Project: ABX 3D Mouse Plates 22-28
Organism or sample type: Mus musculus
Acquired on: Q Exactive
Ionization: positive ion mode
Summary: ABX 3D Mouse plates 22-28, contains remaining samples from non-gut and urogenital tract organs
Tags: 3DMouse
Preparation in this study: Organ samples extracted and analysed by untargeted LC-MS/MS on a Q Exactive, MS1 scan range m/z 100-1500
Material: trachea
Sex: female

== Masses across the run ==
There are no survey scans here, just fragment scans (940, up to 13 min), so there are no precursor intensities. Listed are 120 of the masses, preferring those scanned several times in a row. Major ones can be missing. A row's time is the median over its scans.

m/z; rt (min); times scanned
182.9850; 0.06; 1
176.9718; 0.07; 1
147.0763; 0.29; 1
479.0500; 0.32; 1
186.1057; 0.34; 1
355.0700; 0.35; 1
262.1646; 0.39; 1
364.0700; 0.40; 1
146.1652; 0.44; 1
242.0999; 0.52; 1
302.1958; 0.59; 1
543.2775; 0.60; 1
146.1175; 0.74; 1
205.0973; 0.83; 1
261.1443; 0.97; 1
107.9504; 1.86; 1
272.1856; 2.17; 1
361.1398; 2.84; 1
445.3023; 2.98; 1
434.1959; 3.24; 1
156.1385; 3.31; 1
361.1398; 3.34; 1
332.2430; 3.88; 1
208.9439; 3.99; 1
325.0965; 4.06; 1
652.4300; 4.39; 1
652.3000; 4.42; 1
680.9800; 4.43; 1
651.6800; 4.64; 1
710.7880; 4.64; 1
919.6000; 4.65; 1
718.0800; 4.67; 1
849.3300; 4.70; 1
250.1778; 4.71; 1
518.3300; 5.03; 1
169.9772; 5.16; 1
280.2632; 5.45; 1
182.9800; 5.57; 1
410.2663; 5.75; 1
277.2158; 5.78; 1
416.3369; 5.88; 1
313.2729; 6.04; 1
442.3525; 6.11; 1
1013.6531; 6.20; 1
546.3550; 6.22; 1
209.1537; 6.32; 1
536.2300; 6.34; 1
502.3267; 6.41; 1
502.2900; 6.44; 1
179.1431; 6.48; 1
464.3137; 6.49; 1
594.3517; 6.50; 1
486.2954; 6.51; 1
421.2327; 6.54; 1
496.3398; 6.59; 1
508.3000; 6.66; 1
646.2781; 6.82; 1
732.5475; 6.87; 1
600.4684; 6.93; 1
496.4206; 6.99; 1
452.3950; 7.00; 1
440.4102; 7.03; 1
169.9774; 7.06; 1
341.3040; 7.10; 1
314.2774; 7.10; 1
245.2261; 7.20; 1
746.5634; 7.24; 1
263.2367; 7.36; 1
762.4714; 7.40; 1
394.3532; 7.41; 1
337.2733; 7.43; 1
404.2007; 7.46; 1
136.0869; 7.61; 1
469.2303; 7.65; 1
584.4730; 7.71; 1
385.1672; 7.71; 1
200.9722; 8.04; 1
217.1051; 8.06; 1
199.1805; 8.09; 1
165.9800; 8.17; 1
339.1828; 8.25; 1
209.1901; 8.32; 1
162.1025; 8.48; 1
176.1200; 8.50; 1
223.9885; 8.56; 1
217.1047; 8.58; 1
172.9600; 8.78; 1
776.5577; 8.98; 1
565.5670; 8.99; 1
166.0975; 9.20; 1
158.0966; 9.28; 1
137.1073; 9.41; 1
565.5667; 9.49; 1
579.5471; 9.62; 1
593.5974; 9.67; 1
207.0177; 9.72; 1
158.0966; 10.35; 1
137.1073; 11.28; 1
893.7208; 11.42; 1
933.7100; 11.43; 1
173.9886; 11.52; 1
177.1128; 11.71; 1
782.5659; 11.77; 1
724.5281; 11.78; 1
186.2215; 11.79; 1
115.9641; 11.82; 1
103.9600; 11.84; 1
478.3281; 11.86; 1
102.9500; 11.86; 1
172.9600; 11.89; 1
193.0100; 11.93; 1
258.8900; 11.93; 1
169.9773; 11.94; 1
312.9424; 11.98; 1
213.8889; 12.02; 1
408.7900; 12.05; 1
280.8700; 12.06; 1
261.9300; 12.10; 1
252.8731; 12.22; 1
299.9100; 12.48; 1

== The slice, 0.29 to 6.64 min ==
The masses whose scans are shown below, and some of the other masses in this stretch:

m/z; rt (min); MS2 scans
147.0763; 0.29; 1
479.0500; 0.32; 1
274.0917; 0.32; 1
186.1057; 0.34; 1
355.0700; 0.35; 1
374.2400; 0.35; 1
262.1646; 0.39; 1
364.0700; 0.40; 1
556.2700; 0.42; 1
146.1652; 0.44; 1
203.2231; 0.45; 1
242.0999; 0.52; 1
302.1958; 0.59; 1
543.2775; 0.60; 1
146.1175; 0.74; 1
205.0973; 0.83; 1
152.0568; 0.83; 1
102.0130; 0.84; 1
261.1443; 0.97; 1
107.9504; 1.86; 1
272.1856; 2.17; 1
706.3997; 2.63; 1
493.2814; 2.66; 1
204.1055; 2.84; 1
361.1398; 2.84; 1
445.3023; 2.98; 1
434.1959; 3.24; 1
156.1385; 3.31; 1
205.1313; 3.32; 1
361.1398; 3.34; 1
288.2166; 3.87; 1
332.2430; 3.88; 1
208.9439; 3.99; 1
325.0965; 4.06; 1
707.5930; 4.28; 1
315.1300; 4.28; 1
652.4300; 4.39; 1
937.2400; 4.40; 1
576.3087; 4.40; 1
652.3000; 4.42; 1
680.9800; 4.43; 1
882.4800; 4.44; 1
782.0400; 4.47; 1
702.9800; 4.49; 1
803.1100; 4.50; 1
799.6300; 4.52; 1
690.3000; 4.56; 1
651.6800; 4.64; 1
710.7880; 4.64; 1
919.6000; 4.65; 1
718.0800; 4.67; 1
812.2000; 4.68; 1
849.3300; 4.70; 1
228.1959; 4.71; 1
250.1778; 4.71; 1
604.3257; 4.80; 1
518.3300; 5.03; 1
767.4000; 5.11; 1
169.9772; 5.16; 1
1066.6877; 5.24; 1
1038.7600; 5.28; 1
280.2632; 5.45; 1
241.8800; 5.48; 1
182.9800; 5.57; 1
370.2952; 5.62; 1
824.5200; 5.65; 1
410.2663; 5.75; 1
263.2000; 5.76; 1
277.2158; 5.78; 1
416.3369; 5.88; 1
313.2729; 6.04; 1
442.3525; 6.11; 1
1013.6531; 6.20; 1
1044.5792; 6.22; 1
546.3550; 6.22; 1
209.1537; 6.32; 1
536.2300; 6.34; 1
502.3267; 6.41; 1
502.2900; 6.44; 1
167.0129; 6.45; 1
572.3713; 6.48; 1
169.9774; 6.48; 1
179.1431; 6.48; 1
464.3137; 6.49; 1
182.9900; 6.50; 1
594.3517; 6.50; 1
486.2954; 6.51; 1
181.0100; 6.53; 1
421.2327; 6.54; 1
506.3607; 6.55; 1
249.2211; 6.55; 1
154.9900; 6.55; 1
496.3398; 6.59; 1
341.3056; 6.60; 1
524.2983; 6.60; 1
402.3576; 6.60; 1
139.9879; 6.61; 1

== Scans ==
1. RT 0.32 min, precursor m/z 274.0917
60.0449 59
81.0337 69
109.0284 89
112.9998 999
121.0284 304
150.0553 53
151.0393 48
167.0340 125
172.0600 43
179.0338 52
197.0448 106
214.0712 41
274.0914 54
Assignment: Ion formula C11H16NO7+; adduct and structure open. Some main peaks are unassigned, so the spectrum may be mixed.

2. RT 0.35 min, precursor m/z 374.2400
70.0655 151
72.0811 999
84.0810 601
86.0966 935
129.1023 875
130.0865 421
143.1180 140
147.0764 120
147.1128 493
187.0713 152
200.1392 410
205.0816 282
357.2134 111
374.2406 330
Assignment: C16H32N5O5+; most likely C16H31N5O5 as [M+H]+. No structure assigned. Likely class: Polypeptides.
Fragment ions:
  374.2406: C16H32N5O5+ (precursor)
  357.2134: C16H29N4O5+ (NH3 lost)
  205.0816: C7H13N2O5+
  200.1392: C9H18N3O2+
  187.0713: C7H11N2O4+
  147.1128: C6H15N2O2+
  147.0764: C5H11N2O3+
  143.1180: C7H15N2O+
  130.0865: C6H12NO2+
  129.1023: C6H13N2O+
  86.0966: C5H12N+
  84.0810: C5H10N+
  72.0811: C4H10N+
  70.0655: C4H8N+

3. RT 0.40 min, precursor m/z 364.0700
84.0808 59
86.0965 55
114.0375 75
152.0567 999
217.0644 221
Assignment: By mass alone: 86.0965 C5H12N+, 84.0808 C5H10N+. Formula: undetermined. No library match.

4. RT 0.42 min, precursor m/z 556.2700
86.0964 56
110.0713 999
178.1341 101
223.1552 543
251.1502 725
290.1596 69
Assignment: Ion formula C23H38N7O9+; adduct and structure open. Likely class: Polypeptides.
Fragment ions:
  290.1596: C13H24NO6+
  251.1502: C12H19N4O2+
  223.1552: C11H19N4O+
  178.1341: C10H16N3+
  110.0713: C5H8N3+
  86.0964: C5H12N+

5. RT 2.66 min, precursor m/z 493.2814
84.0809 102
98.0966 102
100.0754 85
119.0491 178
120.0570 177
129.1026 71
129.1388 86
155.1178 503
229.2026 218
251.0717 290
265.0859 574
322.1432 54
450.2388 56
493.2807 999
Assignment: [M+H]+ of C28H36N4O4; a weak lead is O=C1C2c3cc(ccc3OC2c2ccc(O)cc2)C2CC(O)=NCCCN1CCCCNCCCN2 or something close to it.
Fragment ions:
  493.2807: C28H37N4O4+ (precursor)
  450.2388: C26H32N3O4+ (C2H5N lost)
  322.1432: C20H20NO3+
  265.0859: C17H13O3+
  229.2026: C11H25N4O+
  155.1178: C8H15N2O+
  129.1388: C7H17N2+
  129.1026: C6H13N2O+
  120.0570: C8H8O+•
  119.0491: C8H7O+
  100.0754: C5H10NO+
  98.0966: C6H12N+
  84.0809: C5H10N+
Candidates for C28H36N4O4 [M+H]+, with the chance of each:
  0.35 O=C1C2c3cc(ccc3OC2c2ccc(O)cc2)C2CC(O)=NCCCN1CCCCNCCCN2
  0.12 O=C1CC2NCCCNCCCCN(CCCN1)C(=O)C=Cc1ccc(O)c(c1)Oc1ccc2cc1
  0.11 O=C1CC2NCCCNCCCCN(CCCN1)C(=O)C1c3c(cccc32)OC1c1ccc(O)cc1
  0.06 O=C1CC2NCCCCNCCCN(CCCN1)C(=O)C1c3cc2ccc3OC1c1ccc(O)cc1
  0.36 none of these

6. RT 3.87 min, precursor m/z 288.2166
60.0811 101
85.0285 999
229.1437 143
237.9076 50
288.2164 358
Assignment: Ion formula C15H30NO4+; adduct and structure open. Likely class: Fatty Acyls.
Fragment ions:
  288.2164: C15H30NO4+ (precursor)
  229.1437: C12H21O4+ (C3H9N lost)
  85.0285: C4H5O2+
  60.0811: C3H10N+

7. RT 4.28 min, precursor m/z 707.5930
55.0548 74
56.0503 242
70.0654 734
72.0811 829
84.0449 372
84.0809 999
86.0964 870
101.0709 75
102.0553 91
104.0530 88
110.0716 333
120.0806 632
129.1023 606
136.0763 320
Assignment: By mass alone: 136.0763 C8H10NO+, 129.1023 C6H13N2O+, 120.0806 C8H10N+, 110.0716 C5H8N3+, 102.0553 C4H8NO2+, 101.0709 C4H9N2O+, 86.0964 C5H12N+, 84.0809 C5H10N+, 84.0449 C4H6NO+, 72.0811 C4H10N+, 70.0654 C4H8N+, 55.0548 C4H7+. Formula: undetermined. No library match.

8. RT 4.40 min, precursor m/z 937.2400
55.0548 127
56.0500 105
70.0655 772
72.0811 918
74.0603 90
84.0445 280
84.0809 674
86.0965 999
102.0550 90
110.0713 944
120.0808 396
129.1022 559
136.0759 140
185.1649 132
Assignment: By mass alone: 136.0759 C8H10NO+, 129.1022 C6H13N2O+, 120.0808 C8H10N+, 110.0713 C5H8N3+, 102.0550 C4H8NO2+, 86.0965 C5H12N+, 84.0809 C5H10N+, 84.0445 C4H6NO+, 74.0603 C3H8NO+, 72.0811 C4H10N+, 70.0655 C4H8N+, 56.0500 C3H6N+, 55.0548 C4H7+. Formula: undetermined. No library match.

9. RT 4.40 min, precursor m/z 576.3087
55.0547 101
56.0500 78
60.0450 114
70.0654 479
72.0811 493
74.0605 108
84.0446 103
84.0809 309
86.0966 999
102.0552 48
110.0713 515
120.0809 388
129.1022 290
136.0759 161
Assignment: By mass alone: 136.0759 C8H10NO+, 129.1022 C6H13N2O+, 120.0809 C8H10N+, 110.0713 C5H8N3+, 86.0966 C5H12N+, 84.0809 C5H10N+, 84.0446 C4H6NO+, 74.0605 C3H8NO+, 72.0811 C4H10N+, 70.0654 C4H8N+, 60.0450 C2H6NO+, 56.0500 C3H6N+, 55.0547 C4H7+. Formula: undetermined. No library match.

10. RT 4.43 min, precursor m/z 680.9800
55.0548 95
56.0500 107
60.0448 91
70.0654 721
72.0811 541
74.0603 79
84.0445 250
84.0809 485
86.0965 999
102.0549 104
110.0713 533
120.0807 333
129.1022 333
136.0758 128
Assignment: By mass alone: 136.0758 C8H10NO+, 129.1022 C6H13N2O+, 120.0807 C8H10N+, 110.0713 C5H8N3+, 102.0549 C4H8NO2+, 86.0965 C5H12N+, 84.0809 C5H10N+, 84.0445 C4H6NO+, 74.0603 C3H8NO+, 72.0811 C4H10N+, 70.0654 C4H8N+, 60.0448 C2H6NO+, 56.0500 C3H6N+, 55.0548 C4H7+. Formula: undetermined. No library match.

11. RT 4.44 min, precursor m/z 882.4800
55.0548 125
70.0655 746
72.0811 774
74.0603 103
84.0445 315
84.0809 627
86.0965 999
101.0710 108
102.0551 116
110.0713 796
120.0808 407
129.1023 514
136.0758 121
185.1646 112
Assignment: By mass alone: 136.0758 C8H10NO+, 129.1023 C6H13N2O+, 120.0808 C8H10N+, 110.0713 C5H8N3+, 102.0551 C4H8NO2+, 101.0710 C4H9N2O+, 86.0965 C5H12N+, 84.0809 C5H10N+, 84.0445 C4H6NO+, 74.0603 C3H8NO+, 72.0811 C4H10N+, 70.0655 C4H8N+, 55.0548 C4H7+. Formula: undetermined. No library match.

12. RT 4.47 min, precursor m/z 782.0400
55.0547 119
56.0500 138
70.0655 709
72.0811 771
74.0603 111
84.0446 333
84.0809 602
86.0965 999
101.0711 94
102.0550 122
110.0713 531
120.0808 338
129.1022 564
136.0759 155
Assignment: By mass alone: 136.0759 C8H10NO+, 129.1022 C6H13N2O+, 120.0808 C8H10N+, 110.0713 C5H8N3+, 102.0550 C4H8NO2+, 101.0711 C4H9N2O+, 86.0965 C5H12N+, 84.0809 C5H10N+, 84.0446 C4H6NO+, 74.0603 C3H8NO+, 72.0811 C4H10N+, 70.0655 C4H8N+, 56.0500 C3H6N+, 55.0547 C4H7+. Formula: undetermined. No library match.

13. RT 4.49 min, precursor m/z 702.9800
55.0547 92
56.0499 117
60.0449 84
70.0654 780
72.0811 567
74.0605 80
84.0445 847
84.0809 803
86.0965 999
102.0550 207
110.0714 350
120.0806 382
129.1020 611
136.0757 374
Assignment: By mass alone: 136.0757 C8H10NO+, 120.0806 C8H10N+, 110.0714 C5H8N3+, 102.0550 C4H8NO2+, 86.0965 C5H12N+, 84.0809 C5H10N+, 84.0445 C4H6NO+, 74.0605 C3H8NO+, 72.0811 C4H10N+, 70.0654 C4H8N+, 60.0449 C2H6NO+, 56.0499 C3H6N+, 55.0547 C4H7+. Formula: undetermined. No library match.

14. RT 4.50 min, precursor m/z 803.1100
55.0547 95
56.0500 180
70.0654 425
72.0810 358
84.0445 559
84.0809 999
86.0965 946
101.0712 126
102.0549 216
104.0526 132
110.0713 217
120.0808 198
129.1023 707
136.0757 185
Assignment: By mass alone: 136.0757 C8H10NO+, 129.1023 C6H13N2O+, 120.0808 C8H10N+, 110.0713 C5H8N3+, 102.0549 C4H8NO2+, 101.0712 C4H9N2O+, 86.0965 C5H12N+, 84.0809 C5H10N+, 84.0445 C4H6NO+, 72.0810 C4H10N+, 70.0654 C4H8N+, 56.0500 C3H6N+, 55.0547 C4H7+. Formula: undetermined. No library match.

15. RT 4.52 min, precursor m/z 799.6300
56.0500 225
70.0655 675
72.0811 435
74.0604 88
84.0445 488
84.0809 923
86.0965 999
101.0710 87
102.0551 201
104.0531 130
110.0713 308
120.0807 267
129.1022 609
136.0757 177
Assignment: By mass alone: 136.0757 C8H10NO+, 129.1022 C6H13N2O+, 120.0807 C8H10N+, 110.0713 C5H8N3+, 102.0551 C4H8NO2+, 101.0710 C4H9N2O+, 86.0965 C5H12N+, 84.0809 C5H10N+, 84.0445 C4H6NO+, 74.0604 C3H8NO+, 72.0811 C4H10N+, 70.0655 C4H8N+, 56.0500 C3H6N+. Formula: undetermined. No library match.

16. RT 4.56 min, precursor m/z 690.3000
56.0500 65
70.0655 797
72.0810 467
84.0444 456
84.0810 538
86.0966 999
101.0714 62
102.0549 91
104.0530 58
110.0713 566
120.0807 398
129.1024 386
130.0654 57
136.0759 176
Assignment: By mass alone: 136.0759 C8H10NO+, 130.0654 C9H8N+, 129.1024 C6H13N2O+, 120.0807 C8H10N+, 110.0713 C5H8N3+, 102.0549 C4H8NO2+, 101.0714 C4H9N2O+, 86.0966 C5H12N+, 84.0810 C5H10N+, 84.0444 C4H6NO+, 72.0810 C4H10N+, 70.0655 C4H8N+, 56.0500 C3H6N+. Tentative formulas, best first: C38H48N3O5S2+, score 0.10. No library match.

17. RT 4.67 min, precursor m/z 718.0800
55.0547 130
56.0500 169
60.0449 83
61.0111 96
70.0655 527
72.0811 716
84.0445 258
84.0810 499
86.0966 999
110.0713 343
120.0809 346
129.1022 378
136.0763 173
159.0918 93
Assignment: By mass alone: 159.0918 C10H11N2+, 136.0763 C8H10NO+, 129.1022 C6H13N2O+, 120.0809 C8H10N+, 110.0713 C5H8N3+, 86.0966 C5H12N+, 84.0810 C5H10N+, 84.0445 C4H6NO+, 72.0811 C4H10N+, 70.0655 C4H8N+, 60.0449 C2H6NO+, 56.0500 C3H6N+, 55.0547 C4H7+. Formula: undetermined. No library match.

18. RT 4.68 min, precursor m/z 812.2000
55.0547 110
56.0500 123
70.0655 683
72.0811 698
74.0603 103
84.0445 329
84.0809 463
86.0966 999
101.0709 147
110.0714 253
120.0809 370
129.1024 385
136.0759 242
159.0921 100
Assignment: By mass alone: 159.0921 C10H11N2+, 136.0759 C8H10NO+, 129.1024 C6H13N2O+, 120.0809 C8H10N+, 110.0714 C5H8N3+, 101.0709 C4H9N2O+, 86.0966 C5H12N+, 84.0809 C5H10N+, 84.0445 C4H6NO+, 74.0603 C3H8NO+, 72.0811 C4H10N+, 70.0655 C4H8N+, 56.0500 C3H6N+, 55.0547 C4H7+. Formula: undetermined. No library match.

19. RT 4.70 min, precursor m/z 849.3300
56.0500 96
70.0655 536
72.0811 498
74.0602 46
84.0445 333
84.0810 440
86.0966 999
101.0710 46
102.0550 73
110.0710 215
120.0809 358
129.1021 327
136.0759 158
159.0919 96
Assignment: By mass alone: 159.0919 C10H11N2+, 136.0759 C8H10NO+, 129.1021 C6H13N2O+, 120.0809 C8H10N+, 110.0710 C5H8N3+, 102.0550 C4H8NO2+, 86.0966 C5H12N+, 84.0810 C5H10N+, 84.0445 C4H6NO+, 72.0811 C4H10N+, 70.0655 C4H8N+, 56.0500 C3H6N+. Formula: undetermined. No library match.

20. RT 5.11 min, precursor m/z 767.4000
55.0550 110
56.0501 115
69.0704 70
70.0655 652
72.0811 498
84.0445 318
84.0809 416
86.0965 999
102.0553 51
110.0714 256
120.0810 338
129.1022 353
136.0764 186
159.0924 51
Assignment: By mass alone: 159.0924 C10H11N2+, 136.0764 C8H10NO+, 129.1022 C6H13N2O+, 120.0810 C8H10N+, 110.0714 C5H8N3+, 102.0553 C4H8NO2+, 86.0965 C5H12N+, 84.0809 C5H10N+, 84.0445 C4H6NO+, 72.0811 C4H10N+, 70.0655 C4H8N+, 69.0704 C5H9+, 56.0501 C3H6N+. Formula: undetermined. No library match.

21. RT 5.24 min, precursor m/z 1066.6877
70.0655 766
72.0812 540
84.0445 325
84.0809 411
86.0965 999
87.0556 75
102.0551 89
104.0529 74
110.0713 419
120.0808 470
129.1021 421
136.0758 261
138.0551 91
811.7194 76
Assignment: By mass alone: 138.0551 C7H8NO2+, 136.0758 C8H10NO+, 129.1021 C6H13N2O+, 120.0808 C8H10N+, 110.0713 C5H8N3+, 102.0551 C4H8NO2+, 87.0556 C3H7N2O+, 86.0965 C5H12N+, 84.0809 C5H10N+, 84.0445 C4H6NO+, 72.0812 C4H10N+, 70.0655 C4H8N+. Formula: undetermined. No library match.

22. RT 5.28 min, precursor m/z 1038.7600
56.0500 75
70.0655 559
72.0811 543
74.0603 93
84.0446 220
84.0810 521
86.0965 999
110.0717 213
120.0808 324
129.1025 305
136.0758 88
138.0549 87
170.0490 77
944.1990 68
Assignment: By mass alone: 138.0549 C7H8NO2+, 136.0758 C8H10NO+, 129.1025 C6H13N2O+, 120.0808 C8H10N+, 110.0717 C5H8N3+, 86.0965 C5H12N+, 84.0810 C5H10N+, 84.0446 C4H6NO+, 74.0603 C3H8NO+, 72.0811 C4H10N+, 70.0655 C4H8N+, 56.0500 C3H6N+. Formula: undetermined. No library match.

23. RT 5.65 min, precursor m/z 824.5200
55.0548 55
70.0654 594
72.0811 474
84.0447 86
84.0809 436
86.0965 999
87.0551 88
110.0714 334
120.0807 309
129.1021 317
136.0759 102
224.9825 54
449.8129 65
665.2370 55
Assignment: By mass alone: 136.0759 C8H10NO+, 129.1021 C6H13N2O+, 120.0807 C8H10N+, 110.0714 C5H8N3+, 87.0551 C3H7N2O+, 86.0965 C5H12N+, 84.0809 C5H10N+, 84.0447 C4H6NO+, 72.0811 C4H10N+, 70.0654 C4H8N+, 55.0548 C4H7+. Formula: undetermined. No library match.

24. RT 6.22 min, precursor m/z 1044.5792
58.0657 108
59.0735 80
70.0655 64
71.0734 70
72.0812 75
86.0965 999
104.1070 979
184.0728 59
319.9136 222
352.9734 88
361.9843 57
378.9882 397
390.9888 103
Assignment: By mass alone: 104.1070 C5H14NO+, 86.0965 C5H12N+, 72.0812 C4H10N+, 70.0655 C4H8N+, 58.0657 C3H8N+. Formula: undetermined. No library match.

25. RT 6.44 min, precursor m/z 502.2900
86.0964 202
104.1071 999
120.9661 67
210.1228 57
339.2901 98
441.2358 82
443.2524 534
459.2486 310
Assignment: Probably LPE 18:1, C23H46NO7P, as [M+Na]+.
Fragment ions:
  459.2486: C21H41NaO7P+ (C2H5N lost)
  443.2524: C21H41NaO6P+ (C2H5NO lost)
  339.2901: C21H39O3+
  104.1071: C5H14NO+
  86.0964: C5H12N+

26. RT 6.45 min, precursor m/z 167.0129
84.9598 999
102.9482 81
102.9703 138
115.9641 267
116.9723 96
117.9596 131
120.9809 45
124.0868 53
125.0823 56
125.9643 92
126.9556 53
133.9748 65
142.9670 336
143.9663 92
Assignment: Reads as inorganic or metal-containing ion.

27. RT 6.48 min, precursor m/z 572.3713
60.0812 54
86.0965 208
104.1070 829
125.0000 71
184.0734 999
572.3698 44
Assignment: LPC 22:4, C30H54NO7P, [M+H]+; lysophosphatidylcholine by its class-specific fragments.
Fragment ions:
  572.3698: C30H55NO7P+ (precursor)
  184.0734: C5H15NO4P+
  125.0000: C2H6O4P+
  104.1070: C5H14NO+
  86.0965: C5H12N+
  60.0812: C3H10N+

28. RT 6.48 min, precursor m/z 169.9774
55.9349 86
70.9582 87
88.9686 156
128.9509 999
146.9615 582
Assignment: Reads as inorganic or metal-containing ion.

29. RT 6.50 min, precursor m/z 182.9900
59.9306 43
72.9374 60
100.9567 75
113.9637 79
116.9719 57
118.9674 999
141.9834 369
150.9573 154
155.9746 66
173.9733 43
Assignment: Reads as inorganic or metal-containing ion.

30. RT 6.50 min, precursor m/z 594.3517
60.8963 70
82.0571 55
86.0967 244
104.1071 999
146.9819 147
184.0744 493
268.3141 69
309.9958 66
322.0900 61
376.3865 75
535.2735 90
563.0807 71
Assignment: Elutes with scan 27, and the two masses fit one molecule, C30H54NO7P, as [M+H]+ there and [M+Na]+ here. Probably LPC 22:4, C30H54NO7P, as [M+Na]+. A better scan would help confirm this.
Fragment ions:
  146.9819: C2H5NaO4P+
  104.1071: C5H14NO+
  86.0967: C5H12N+

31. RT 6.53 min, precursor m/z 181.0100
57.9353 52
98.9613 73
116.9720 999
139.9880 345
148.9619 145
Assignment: Reads as inorganic or metal-containing ion.

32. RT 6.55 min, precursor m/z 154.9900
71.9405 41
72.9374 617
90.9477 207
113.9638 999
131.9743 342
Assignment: Reads as inorganic or metal-containing ion.

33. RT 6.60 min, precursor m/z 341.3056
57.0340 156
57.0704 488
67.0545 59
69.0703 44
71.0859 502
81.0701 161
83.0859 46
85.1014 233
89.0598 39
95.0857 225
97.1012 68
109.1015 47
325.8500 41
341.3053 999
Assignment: Probably MG 18:0, C21H42O4, as [M+H-H2O]+.
Fragment ions:
  341.3053: C21H41O3+ (precursor)
  109.1015: C8H13+
  97.1012: C7H13+
  95.0857: C7H11+
  85.1014: C6H13+
  83.0859: C6H11+
  81.0701: C6H9+
  71.0859: C5H11+
  69.0703: C5H9+
  67.0545: C5H7+
  57.0704: C4H9+
  57.0340: C3H5O+

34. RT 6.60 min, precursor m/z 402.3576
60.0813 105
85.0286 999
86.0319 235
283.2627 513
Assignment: Best ion formula, uncertain: C23H48NO4+.
Fragment ions:
  283.2627: C18H35O2+
  85.0286: C4H5O2+
  60.0813: C3H10N+

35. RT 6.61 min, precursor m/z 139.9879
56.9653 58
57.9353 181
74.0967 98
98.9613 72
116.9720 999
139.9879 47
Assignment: Reads as inorganic or metal-containing ion. A better scan would help confirm this.

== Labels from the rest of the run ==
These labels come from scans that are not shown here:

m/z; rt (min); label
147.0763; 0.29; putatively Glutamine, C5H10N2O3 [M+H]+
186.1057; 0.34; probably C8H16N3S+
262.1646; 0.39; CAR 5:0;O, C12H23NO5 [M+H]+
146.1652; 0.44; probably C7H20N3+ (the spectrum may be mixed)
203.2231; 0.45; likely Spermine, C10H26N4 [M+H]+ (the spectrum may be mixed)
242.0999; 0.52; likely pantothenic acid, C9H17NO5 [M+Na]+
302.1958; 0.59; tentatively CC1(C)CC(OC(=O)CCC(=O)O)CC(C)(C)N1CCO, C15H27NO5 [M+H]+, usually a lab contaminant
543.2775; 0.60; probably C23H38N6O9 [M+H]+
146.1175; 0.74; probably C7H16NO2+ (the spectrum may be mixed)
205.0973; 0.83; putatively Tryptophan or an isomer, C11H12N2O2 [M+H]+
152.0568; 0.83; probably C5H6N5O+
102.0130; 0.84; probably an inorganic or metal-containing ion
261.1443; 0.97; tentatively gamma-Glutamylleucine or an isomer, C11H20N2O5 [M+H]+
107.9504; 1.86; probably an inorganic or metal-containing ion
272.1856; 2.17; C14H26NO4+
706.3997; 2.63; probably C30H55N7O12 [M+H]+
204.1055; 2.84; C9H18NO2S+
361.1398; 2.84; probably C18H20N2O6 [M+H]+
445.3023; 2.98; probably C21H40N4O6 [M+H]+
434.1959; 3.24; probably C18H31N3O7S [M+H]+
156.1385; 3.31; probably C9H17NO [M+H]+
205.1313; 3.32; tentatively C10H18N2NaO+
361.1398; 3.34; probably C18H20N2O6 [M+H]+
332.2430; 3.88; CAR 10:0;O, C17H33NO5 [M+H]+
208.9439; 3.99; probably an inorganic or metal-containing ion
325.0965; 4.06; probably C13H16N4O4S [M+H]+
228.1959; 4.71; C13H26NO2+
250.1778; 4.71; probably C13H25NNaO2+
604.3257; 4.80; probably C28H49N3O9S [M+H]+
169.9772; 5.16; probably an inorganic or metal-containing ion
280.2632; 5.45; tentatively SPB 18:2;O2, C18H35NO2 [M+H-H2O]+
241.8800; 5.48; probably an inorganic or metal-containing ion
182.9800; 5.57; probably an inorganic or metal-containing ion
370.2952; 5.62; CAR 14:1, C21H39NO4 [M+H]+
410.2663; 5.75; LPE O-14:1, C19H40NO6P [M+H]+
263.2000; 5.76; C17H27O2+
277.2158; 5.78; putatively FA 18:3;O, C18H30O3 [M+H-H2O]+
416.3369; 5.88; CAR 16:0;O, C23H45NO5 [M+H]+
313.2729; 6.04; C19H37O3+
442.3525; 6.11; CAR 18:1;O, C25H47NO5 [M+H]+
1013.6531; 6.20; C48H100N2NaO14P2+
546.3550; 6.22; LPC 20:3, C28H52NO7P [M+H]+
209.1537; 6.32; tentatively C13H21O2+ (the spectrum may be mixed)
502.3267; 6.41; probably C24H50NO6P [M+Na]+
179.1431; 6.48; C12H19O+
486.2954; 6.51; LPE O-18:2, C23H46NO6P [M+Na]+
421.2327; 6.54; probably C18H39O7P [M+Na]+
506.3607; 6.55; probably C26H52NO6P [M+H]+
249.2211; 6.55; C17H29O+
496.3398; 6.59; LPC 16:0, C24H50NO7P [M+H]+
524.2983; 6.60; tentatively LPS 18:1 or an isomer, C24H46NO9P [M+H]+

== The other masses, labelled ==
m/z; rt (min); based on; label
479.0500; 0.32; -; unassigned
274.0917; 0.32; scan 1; probably C11H16NO7+ (the spectrum may be mixed)
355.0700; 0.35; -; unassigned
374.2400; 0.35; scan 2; probably C16H31N5O5 [M+H]+
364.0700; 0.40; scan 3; unassigned
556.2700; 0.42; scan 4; C23H38N7O9+
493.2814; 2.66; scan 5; tentatively O=C1C2c3cc(ccc3OC2c2ccc(O)cc2)C2CC(O)=NCCCN1CCCCNCCCN2 or an isomer, C28H36N4O4 [M+H]+
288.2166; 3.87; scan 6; C15H30NO4+
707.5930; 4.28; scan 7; unassigned
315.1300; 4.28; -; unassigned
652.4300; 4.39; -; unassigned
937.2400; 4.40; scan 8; unassigned
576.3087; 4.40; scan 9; unassigned
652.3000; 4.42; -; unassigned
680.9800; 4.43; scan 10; unassigned
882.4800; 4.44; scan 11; unassigned
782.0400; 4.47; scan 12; unassigned
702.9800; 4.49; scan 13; unassigned
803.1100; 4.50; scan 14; unassigned
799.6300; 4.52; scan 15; unassigned
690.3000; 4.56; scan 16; unassigned
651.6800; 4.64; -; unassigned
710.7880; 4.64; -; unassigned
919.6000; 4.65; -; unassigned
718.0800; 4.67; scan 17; unassigned
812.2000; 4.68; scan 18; unassigned
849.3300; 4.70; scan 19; unassigned
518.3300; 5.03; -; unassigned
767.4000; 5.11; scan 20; unassigned
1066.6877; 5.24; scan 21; unassigned
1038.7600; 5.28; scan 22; unassigned
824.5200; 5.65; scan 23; unassigned
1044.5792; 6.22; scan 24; unassigned
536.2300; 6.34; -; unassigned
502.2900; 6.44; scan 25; likely LPE 18:1, C23H46NO7P [M+Na]+
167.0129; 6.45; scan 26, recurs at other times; probably an inorganic or metal-containing ion (perhaps background, or a peak's tail)
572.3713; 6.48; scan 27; LPC 22:4, C30H54NO7P [M+H]+
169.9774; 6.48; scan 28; probably an inorganic or metal-containing ion
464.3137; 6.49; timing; probably [M+H]+ of the molecule that gives 486.2954 (LPE O-18:2)
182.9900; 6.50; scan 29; probably an inorganic or metal-containing ion
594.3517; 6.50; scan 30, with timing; probably [M+Na]+ of the molecule that gives 572.3713 (LPC 22:4)
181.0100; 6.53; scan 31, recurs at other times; probably an inorganic or metal-containing ion (perhaps background, or a peak's tail)
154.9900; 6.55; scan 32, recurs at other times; probably an inorganic or metal-containing ion (perhaps background, or a peak's tail)
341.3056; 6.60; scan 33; likely MG 18:0, C21H42O4 [M+H-H2O]+
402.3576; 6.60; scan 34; tentatively C23H48NO4+
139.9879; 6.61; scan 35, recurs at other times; probably an inorganic or metal-containing ion (perhaps background, or a peak's tail)

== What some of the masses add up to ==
- At 6.48 min, 2 masses probably come from one molecule, LPC 22:4 (C30H54NO7P): 572.3713 [M+H]+ and 594.3517 [M+Na]+.
- At 6.51 min, 2 masses probably come from one molecule, LPE O-18:2 (C23H46NO6P): 486.2954 [M+Na]+ and 464.3137 [M+H]+.